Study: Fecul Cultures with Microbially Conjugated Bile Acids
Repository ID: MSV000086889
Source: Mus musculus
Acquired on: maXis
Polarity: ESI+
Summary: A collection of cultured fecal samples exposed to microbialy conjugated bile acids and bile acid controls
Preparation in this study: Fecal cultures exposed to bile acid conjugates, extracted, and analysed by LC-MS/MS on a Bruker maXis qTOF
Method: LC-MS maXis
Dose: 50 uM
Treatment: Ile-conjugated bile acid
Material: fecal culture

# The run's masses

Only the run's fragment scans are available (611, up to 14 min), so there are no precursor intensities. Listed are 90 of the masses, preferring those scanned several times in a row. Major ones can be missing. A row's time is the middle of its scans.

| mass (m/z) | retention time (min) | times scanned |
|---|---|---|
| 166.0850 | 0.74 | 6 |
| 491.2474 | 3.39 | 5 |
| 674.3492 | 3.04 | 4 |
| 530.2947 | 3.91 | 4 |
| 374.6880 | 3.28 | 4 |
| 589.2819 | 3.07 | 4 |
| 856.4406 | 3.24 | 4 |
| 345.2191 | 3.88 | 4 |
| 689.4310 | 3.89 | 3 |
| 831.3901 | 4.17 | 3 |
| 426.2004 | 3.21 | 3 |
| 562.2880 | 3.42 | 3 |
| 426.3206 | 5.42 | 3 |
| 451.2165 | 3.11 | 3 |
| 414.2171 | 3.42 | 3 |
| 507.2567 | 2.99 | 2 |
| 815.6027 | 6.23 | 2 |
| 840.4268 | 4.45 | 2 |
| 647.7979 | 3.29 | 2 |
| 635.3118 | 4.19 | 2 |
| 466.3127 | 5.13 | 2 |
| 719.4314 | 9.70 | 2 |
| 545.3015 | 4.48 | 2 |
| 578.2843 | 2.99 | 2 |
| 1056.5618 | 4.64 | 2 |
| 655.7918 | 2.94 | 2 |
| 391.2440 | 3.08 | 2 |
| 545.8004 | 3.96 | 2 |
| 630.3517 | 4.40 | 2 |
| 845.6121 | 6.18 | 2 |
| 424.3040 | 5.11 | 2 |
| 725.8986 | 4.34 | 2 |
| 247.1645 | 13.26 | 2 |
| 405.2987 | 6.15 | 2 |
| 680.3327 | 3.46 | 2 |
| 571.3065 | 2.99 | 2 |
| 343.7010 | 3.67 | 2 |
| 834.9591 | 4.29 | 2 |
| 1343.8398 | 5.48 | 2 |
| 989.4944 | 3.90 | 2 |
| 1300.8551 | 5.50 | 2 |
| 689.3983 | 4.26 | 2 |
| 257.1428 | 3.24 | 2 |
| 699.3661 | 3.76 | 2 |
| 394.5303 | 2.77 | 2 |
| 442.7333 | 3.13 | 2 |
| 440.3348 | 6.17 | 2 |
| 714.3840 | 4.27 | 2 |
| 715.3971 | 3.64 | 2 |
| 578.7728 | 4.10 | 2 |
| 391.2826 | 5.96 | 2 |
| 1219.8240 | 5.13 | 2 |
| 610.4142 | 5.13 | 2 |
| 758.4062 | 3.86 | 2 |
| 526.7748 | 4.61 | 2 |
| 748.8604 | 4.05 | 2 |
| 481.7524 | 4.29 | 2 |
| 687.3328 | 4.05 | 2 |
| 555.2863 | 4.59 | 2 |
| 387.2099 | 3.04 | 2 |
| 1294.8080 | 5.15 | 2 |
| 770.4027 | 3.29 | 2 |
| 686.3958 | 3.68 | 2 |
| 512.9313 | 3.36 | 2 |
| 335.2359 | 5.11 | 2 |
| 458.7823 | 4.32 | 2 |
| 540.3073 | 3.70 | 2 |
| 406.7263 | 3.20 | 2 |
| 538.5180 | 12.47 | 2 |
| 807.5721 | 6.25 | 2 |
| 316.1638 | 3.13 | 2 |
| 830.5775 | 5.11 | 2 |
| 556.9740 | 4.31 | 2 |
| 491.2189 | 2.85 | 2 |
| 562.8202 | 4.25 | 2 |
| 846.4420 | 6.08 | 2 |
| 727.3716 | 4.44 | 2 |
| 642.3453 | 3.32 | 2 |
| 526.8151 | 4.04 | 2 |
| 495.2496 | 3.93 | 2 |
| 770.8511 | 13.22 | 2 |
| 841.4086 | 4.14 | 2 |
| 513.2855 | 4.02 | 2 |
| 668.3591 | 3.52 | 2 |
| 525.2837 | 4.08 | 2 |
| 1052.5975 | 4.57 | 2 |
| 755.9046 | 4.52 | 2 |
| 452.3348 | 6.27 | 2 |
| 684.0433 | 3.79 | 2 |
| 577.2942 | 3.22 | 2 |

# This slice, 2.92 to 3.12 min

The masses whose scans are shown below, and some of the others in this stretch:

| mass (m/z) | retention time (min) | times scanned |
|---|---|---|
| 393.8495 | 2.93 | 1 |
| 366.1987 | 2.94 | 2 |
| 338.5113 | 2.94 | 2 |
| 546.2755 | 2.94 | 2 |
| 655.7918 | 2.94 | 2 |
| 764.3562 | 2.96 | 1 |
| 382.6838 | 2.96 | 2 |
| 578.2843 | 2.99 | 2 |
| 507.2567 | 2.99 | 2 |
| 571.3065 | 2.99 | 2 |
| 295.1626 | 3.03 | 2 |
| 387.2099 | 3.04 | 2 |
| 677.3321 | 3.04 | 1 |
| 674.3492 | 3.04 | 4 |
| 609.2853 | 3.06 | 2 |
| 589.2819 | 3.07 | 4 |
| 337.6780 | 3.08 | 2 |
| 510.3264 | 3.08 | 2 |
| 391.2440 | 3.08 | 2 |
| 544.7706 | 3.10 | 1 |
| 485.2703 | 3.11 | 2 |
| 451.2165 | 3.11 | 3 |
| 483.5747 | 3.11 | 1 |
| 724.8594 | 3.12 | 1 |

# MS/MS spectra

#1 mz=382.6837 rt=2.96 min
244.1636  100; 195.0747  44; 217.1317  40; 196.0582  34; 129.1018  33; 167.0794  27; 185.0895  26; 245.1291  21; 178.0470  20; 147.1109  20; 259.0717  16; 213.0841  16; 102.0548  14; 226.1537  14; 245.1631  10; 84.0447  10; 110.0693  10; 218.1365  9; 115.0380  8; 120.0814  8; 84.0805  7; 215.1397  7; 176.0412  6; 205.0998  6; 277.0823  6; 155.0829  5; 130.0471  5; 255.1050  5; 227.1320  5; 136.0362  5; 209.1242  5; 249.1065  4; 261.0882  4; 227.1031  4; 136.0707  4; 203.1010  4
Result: Low-mass fragments fit 102.0548 C4H8NO2+, 84.0805 C5H10N+, 84.0447 C4H6NO+.

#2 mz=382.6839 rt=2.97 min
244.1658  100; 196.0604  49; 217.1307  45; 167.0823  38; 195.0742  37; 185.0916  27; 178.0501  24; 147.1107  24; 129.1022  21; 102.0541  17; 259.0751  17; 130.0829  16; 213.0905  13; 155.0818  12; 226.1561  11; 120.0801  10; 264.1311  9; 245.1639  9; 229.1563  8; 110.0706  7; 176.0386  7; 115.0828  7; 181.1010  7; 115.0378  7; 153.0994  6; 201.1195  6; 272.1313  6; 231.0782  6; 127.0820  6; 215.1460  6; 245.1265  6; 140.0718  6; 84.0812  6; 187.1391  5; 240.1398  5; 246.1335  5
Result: Low-mass fragments fit 102.0541 C4H8NO2+, 84.0812 C5H10N+.

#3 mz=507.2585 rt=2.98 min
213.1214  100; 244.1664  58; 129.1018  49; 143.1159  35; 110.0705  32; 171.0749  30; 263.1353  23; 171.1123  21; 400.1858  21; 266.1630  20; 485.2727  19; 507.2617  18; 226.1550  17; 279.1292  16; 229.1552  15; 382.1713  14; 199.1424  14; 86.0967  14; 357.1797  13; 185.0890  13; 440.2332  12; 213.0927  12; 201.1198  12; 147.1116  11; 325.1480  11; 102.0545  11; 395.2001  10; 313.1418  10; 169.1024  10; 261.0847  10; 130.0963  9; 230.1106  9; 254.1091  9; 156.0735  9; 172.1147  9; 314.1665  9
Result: Low-mass fragments fit 102.0545 C4H8NO2+, 86.0967 C5H12N+.

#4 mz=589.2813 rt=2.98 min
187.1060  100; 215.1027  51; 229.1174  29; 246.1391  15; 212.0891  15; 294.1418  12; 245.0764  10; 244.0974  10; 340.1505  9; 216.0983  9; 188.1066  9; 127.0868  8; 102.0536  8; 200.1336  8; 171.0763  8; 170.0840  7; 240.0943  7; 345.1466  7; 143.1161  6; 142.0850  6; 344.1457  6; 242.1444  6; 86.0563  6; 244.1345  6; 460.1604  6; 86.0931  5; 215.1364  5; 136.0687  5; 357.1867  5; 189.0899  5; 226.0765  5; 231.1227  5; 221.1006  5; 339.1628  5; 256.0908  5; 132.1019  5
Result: C24H41N6O11+; most likely C24H40N6O11 as [M+H]+. No structure assigned. A better scan would help confirm this.
Peak assignments: 102.0536 C4H8NO2+; 127.0868 C6H11N2O+; 132.1019 C6H14NO2+; 142.0850 C7H12NO2+; 143.1161 C7H15N2O+; 171.0763 C7H11N2O3+; 187.1060 C8H15N2O3+; 189.0899 C12H13O2+; 215.1364 C10H19N2O3+; 242.1444 C6H20N5O5+; 256.0908 C10H14N3O5+; 340.1505 C15H22N3O6+; 344.1457 C14H22N3O7+; 460.1604 C17H26N5O10+
Ranked candidates for C24H40N6O11 [M+H]+: CC(C)CC(NC(=O)C(CC(N)=O)NC(=O)C(CCC(=O)O)NC(=O)C(NC(=O)C(N)CC(=O)O)C(C)C)C(=O)O (in silico) (0.06); CCC(C)C(NC(=O)C(CC(N)=O)NC(=O)C(CCC(=O)O)NC(=O)C(NC(=O)C(N)CC(=O)O)C(C)C)C(=O)O (in silico) (0.04); something else (0.90)

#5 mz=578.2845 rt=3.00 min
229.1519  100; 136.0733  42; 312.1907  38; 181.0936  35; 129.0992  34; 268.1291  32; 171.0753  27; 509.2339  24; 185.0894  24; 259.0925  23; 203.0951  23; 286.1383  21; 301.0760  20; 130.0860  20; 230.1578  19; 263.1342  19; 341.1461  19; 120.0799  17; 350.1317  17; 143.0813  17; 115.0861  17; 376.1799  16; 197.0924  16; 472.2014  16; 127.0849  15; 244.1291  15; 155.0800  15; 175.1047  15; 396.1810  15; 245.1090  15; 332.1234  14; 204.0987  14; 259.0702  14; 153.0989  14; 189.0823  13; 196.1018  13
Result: Low-mass fragments fit 115.0861 C5H11N2O+.

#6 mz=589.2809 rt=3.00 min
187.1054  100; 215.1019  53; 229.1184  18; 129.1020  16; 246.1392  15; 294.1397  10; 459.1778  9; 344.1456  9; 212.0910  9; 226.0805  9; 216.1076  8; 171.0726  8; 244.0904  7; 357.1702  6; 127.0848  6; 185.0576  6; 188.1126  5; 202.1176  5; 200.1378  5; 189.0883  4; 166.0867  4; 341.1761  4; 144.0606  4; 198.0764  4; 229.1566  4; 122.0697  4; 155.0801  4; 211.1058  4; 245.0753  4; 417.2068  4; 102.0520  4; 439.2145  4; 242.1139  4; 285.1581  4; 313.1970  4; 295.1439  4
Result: C24H41N6O11+; most likely C24H40N6O11 as [M+H]+. No structure assigned. A better scan would help confirm this.
Peak assignments: 127.0848 C6H11N2O+; 129.1020 C6H13N2O+; 166.0867 C9H12NO2+; 187.1054 C8H15N2O3+; 188.1126 C6H14N5O2+; 200.1378 C9H18N3O2+; 202.1176 C8H16N3O3+; 226.0805 C9H12N3O4+; 244.0904 C9H14N3O5+; 344.1456 C14H22N3O7+
Ranked candidates for C24H40N6O11 [M+H]+: CC(C)CC(NC(=O)C(CC(N)=O)NC(=O)C(CCC(=O)O)NC(=O)C(NC(=O)C(N)CC(=O)O)C(C)C)C(=O)O (in silico) (0.07); CCC(C)C(NC(=O)C(CC(N)=O)NC(=O)C(CCC(=O)O)NC(=O)C(NC(=O)C(N)CC(=O)O)C(C)C)C(=O)O (in silico) (0.04); something else (0.89)

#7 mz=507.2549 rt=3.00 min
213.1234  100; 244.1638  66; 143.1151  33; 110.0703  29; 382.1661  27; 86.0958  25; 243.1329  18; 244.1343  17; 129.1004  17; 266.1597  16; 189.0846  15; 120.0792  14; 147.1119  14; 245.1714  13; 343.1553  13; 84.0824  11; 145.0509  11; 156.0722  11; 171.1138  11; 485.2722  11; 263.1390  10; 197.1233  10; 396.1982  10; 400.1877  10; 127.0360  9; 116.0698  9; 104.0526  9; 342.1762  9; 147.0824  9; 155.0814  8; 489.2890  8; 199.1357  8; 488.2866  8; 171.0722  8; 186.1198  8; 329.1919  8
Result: Low-mass fragments fit 116.0698 C5H10NO2+, 86.0958 C5H12N+. Commonly read as 86.0958 (leucine or isoleucine immonium), though other structures fit.

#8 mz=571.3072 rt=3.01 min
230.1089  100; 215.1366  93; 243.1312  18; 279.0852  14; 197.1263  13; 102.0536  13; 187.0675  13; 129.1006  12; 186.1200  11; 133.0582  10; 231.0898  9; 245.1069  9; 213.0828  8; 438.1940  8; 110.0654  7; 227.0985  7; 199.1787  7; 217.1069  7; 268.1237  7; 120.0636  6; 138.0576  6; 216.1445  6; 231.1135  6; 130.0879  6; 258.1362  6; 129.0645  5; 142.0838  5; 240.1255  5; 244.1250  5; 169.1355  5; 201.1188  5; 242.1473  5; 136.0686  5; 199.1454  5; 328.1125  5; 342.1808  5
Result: C25H43N6O9+; most likely C25H42N6O9 as [M+H]+. No structure assigned. Class: Polypeptides. A better scan would help confirm this.
Peak assignments: 102.0536 C4H8NO2+; 120.0636 C4H10NO3+; 129.0645 C5H9N2O2+; 129.1006 C6H13N2O+; 197.1263 C10H17N2O2+; 199.1454 C15H19+; 199.1787 C11H23N2O+; 215.1366 C10H19N2O3+; 216.1445 C8H18N5O2+; 242.1473 C11H20N3O3+; 258.1362 C6H20N5O6+; 268.1237 C7H18N5O6+; 328.1125 C13H18N3O7+
Ranked candidates for C25H42N6O9 [M+H]+: CCC(C)C(NC(=O)C(N)CCC(=O)O)C(=O)NC(C(=O)N1CCCC1C(=O)NC(CC(N)=O)C(=O)O)C(C)C (0.44); something else (0.56)

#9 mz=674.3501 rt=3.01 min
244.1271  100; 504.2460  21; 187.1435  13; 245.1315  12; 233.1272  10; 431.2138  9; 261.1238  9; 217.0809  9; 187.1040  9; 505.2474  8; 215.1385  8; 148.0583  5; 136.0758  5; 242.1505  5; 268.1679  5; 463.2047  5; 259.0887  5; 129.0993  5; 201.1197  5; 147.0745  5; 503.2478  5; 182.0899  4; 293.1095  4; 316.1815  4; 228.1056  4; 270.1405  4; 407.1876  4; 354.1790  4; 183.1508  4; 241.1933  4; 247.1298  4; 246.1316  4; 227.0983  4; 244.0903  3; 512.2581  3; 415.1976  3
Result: C32H48N7O9+; most likely C32H47N7O9 as [M+H]+. No structure assigned. A better scan would help confirm this.
Peak assignments: 136.0758 C8H10NO+; 147.0745 C5H11N2O3+; 182.0899 C8H12N3O2+; 187.1435 C9H19N2O2+; 215.1385 C10H19N2O3+; 233.1272 C13H17N2O2+
Ranked candidates for C32H47N7O9 [M+H]+: CC(N)C(=O)NC(C(=O)N1CCCC1C(=O)NC(Cc1ccc(O)cc1)C(=O)N1CCCC1C(=O)NC(CCC(N)=O)C(=O)O)C(C)C (0.25); something else (0.75)

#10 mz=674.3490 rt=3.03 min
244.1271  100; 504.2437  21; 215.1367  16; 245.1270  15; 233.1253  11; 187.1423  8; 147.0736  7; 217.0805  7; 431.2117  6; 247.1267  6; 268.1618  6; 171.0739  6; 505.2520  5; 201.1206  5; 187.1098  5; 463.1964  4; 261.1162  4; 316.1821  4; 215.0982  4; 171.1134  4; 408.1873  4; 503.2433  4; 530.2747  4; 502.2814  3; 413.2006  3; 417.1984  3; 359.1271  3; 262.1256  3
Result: C32H48N7O9+; most likely C32H47N7O9 as [M+H]+. No structure assigned.
Peak assignments: 171.1134 C8H15N2O2+; 187.1098 C13H15O+; 187.1423 C9H19N2O2+; 201.1206 C9H17N2O3+; 215.0982 C4H15N4O6+; 215.1367 C10H19N2O3+; 245.1270 C14H17N2O2+; 463.1964 C24H31O9+
Ranked candidates for C32H47N7O9 [M+H]+: CC(N)C(=O)NC(C(=O)N1CCCC1C(=O)NC(Cc1ccc(O)cc1)C(=O)N1CCCC1C(=O)NC(CCC(N)=O)C(=O)O)C(C)C (0.14); something else (0.86)

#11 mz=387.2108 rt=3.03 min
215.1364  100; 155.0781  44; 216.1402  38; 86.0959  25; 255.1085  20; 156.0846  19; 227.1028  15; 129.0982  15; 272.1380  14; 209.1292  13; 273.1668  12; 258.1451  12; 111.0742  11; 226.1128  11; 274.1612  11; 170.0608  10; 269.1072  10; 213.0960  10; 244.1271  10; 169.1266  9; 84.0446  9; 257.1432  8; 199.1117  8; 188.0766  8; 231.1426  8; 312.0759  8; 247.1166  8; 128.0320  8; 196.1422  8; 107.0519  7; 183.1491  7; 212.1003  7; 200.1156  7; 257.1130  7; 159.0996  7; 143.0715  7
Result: Low-mass fragments fit 86.0959 C5H12N+, 84.0446 C4H6NO+. Commonly read as 86.0959 (leucine or isoleucine immonium), though other structures fit.

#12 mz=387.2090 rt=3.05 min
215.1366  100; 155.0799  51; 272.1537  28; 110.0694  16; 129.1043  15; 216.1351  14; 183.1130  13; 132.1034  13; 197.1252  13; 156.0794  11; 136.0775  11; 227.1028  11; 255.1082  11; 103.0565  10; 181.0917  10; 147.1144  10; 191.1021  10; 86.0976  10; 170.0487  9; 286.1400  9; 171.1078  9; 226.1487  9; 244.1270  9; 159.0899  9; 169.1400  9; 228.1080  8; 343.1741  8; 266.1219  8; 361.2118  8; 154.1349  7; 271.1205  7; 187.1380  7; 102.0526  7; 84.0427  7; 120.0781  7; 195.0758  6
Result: Low-mass fragments fit 102.0526 C4H8NO2+, 86.0976 C5H12N+.

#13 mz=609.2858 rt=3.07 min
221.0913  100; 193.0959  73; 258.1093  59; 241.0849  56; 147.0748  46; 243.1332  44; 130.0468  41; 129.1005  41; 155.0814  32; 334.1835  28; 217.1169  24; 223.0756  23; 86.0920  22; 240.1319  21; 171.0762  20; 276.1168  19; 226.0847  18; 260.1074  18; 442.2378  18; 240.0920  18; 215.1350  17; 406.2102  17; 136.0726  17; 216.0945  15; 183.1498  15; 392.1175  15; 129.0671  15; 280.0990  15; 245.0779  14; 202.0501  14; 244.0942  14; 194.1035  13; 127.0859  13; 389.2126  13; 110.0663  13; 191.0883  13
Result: C27H41N6O10+; most likely C27H40N6O10 as [M+H]+. No structure assigned. Class: Polypeptides. A better scan would help confirm this.
Peak assignments: 127.0859 C6H11N2O+; 129.0671 C10H9+; 129.1005 C6H13N2O+; 147.0748 C5H11N2O3+; 155.0814 C7H11N2O2+; 171.0762 C7H11N2O3+; 183.1498 C10H19N2O+; 193.0959 C10H13N2O2+; 202.0501 C11H8NO3+; 221.0913 C11H13N2O3+; 226.0847 C14H12NO2+; 240.0920 C5H14N5O6+; 240.1319 C11H18N3O3+; 244.0942 C14H14NO3+; 276.1168 C10H18N3O6+; 392.1175 C16H18N5O7+
Ranked candidates for C27H40N6O10 [M+H]+: CC(C)CC(NC(=O)C(Cc1ccc(O)cc1)NC(=O)CN)C(=O)NC(CCC(=O)O)C(=O)NC(CCC(N)=O)C(=O)O (in silico) (0.12); something else (0.88)

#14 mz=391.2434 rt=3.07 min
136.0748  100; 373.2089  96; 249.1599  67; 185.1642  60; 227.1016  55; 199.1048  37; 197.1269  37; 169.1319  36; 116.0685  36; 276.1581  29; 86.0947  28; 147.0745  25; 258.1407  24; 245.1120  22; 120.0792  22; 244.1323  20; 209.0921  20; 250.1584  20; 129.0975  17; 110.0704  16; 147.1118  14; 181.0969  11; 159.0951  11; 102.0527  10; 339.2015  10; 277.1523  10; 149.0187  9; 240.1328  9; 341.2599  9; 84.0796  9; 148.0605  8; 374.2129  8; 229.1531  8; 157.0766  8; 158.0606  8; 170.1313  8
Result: Low-mass fragments fit 116.0685 C5H10NO2+, 102.0527 C4H8NO2+, 86.0947 C5H12N+, 84.0796 C5H10N+. Commonly read as 86.0947 (leucine or isoleucine immonium), though other structures fit.

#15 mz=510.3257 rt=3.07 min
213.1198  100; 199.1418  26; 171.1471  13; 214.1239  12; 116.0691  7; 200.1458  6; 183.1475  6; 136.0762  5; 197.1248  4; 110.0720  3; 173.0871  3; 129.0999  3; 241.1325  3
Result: [M+H]+ of C25H43N5O6; probably CC(C)C(N)C(=O)NC(C(=O)NC(C(=O)N1CCCC1C(=O)N1CCCC1C(=O)O)C(C)C)C(C)C or a near isomer. Class: Polypeptides.
Peak assignments: 116.0691 C5H10NO2+; 136.0762 C8H10NO+; 171.1471 C9H19N2O+; 183.1475 C10H19N2O+; 199.1418 C10H19N2O2+

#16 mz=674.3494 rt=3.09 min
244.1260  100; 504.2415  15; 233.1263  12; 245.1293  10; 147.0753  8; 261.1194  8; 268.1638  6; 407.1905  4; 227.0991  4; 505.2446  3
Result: [M+H]+ of C32H47N7O9; a weak lead is CC(N)C(=O)NC(C(=O)N1CCCC1C(=O)NC(Cc1ccc(O)cc1)C(=O)N1CCCC1C(=O)NC(CCC(N)=O)C(=O)O)C(C)C or something close to it.
Peak assignments: 147.0753 C5H11N2O3+; 233.1263 C13H17N2O2+; 268.1638 C13H22N3O3+

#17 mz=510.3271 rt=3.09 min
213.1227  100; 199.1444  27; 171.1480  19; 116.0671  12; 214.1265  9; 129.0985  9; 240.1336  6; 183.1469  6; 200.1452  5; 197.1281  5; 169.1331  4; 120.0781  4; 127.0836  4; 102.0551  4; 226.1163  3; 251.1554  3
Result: [M+H]+ of C25H43N5O6; probably CC(C)C(N)C(=O)NC(C(=O)NC(C(=O)N1CCCC1C(=O)N1CCCC1C(=O)O)C(C)C)C(C)C or a near isomer. Class: Polypeptides.
Peak assignments: 102.0551 C4H8NO2+; 120.0781 C8H10N+; 169.1331 C9H17N2O+; 171.1480 C9H19N2O+; 183.1469 C10H19N2O+; 197.1281 C10H17N2O2+; 213.1227 C10H17N2O3+; 240.1336 C11H18N3O3+

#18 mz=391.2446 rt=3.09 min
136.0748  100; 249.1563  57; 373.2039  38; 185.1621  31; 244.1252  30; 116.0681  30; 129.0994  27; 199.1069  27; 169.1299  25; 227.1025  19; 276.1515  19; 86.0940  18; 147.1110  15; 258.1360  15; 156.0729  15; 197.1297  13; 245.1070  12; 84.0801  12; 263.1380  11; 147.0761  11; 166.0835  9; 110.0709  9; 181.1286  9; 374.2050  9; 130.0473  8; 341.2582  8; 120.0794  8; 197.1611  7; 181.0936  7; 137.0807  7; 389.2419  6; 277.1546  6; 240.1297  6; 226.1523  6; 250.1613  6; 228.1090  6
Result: Low-mass fragments fit 116.0681 C5H10NO2+, 86.0940 C5H12N+, 84.0801 C5H10N+. Commonly read as 86.0940 (leucine or isoleucine immonium), though other structures fit.

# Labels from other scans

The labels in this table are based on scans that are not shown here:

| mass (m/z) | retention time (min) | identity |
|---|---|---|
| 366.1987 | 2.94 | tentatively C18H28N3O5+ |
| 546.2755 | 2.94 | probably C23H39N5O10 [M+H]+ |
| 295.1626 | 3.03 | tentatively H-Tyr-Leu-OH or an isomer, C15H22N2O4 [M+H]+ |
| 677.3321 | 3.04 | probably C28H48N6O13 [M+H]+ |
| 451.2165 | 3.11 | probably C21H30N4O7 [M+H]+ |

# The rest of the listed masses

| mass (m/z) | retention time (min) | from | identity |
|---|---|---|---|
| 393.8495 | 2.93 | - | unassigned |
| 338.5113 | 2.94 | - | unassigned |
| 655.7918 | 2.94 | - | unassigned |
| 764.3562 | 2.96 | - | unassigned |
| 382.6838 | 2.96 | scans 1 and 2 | unassigned |
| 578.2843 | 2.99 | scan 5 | unassigned |
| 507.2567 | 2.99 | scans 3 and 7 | unassigned |
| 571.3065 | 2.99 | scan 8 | probably C25H42N6O9 [M+H]+ |
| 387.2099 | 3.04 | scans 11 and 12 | unassigned |
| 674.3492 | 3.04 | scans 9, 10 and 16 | tentatively CC(N)C(=O)NC(C(=O)N1CCCC1C(=O)NC(Cc1ccc(O)cc1)C(=O)N1CCCC1C(=O)NC(CCC(N)=O)C(=O)O)C(C)C or an isomer, C32H47N7O9 [M+H]+ |
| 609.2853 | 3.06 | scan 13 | probably C27H40N6O10 [M+H]+ |
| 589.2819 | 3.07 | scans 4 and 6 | probably C24H40N6O11 [M+H]+ |
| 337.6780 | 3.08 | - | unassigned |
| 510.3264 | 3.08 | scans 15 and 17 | likely CC(C)C(N)C(=O)NC(C(=O)NC(C(=O)N1CCCC1C(=O)N1CCCC1C(=O)O)C(C)C)C(C)C or an isomer, C25H43N5O6 [M+H]+ |
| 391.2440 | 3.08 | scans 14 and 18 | unassigned |
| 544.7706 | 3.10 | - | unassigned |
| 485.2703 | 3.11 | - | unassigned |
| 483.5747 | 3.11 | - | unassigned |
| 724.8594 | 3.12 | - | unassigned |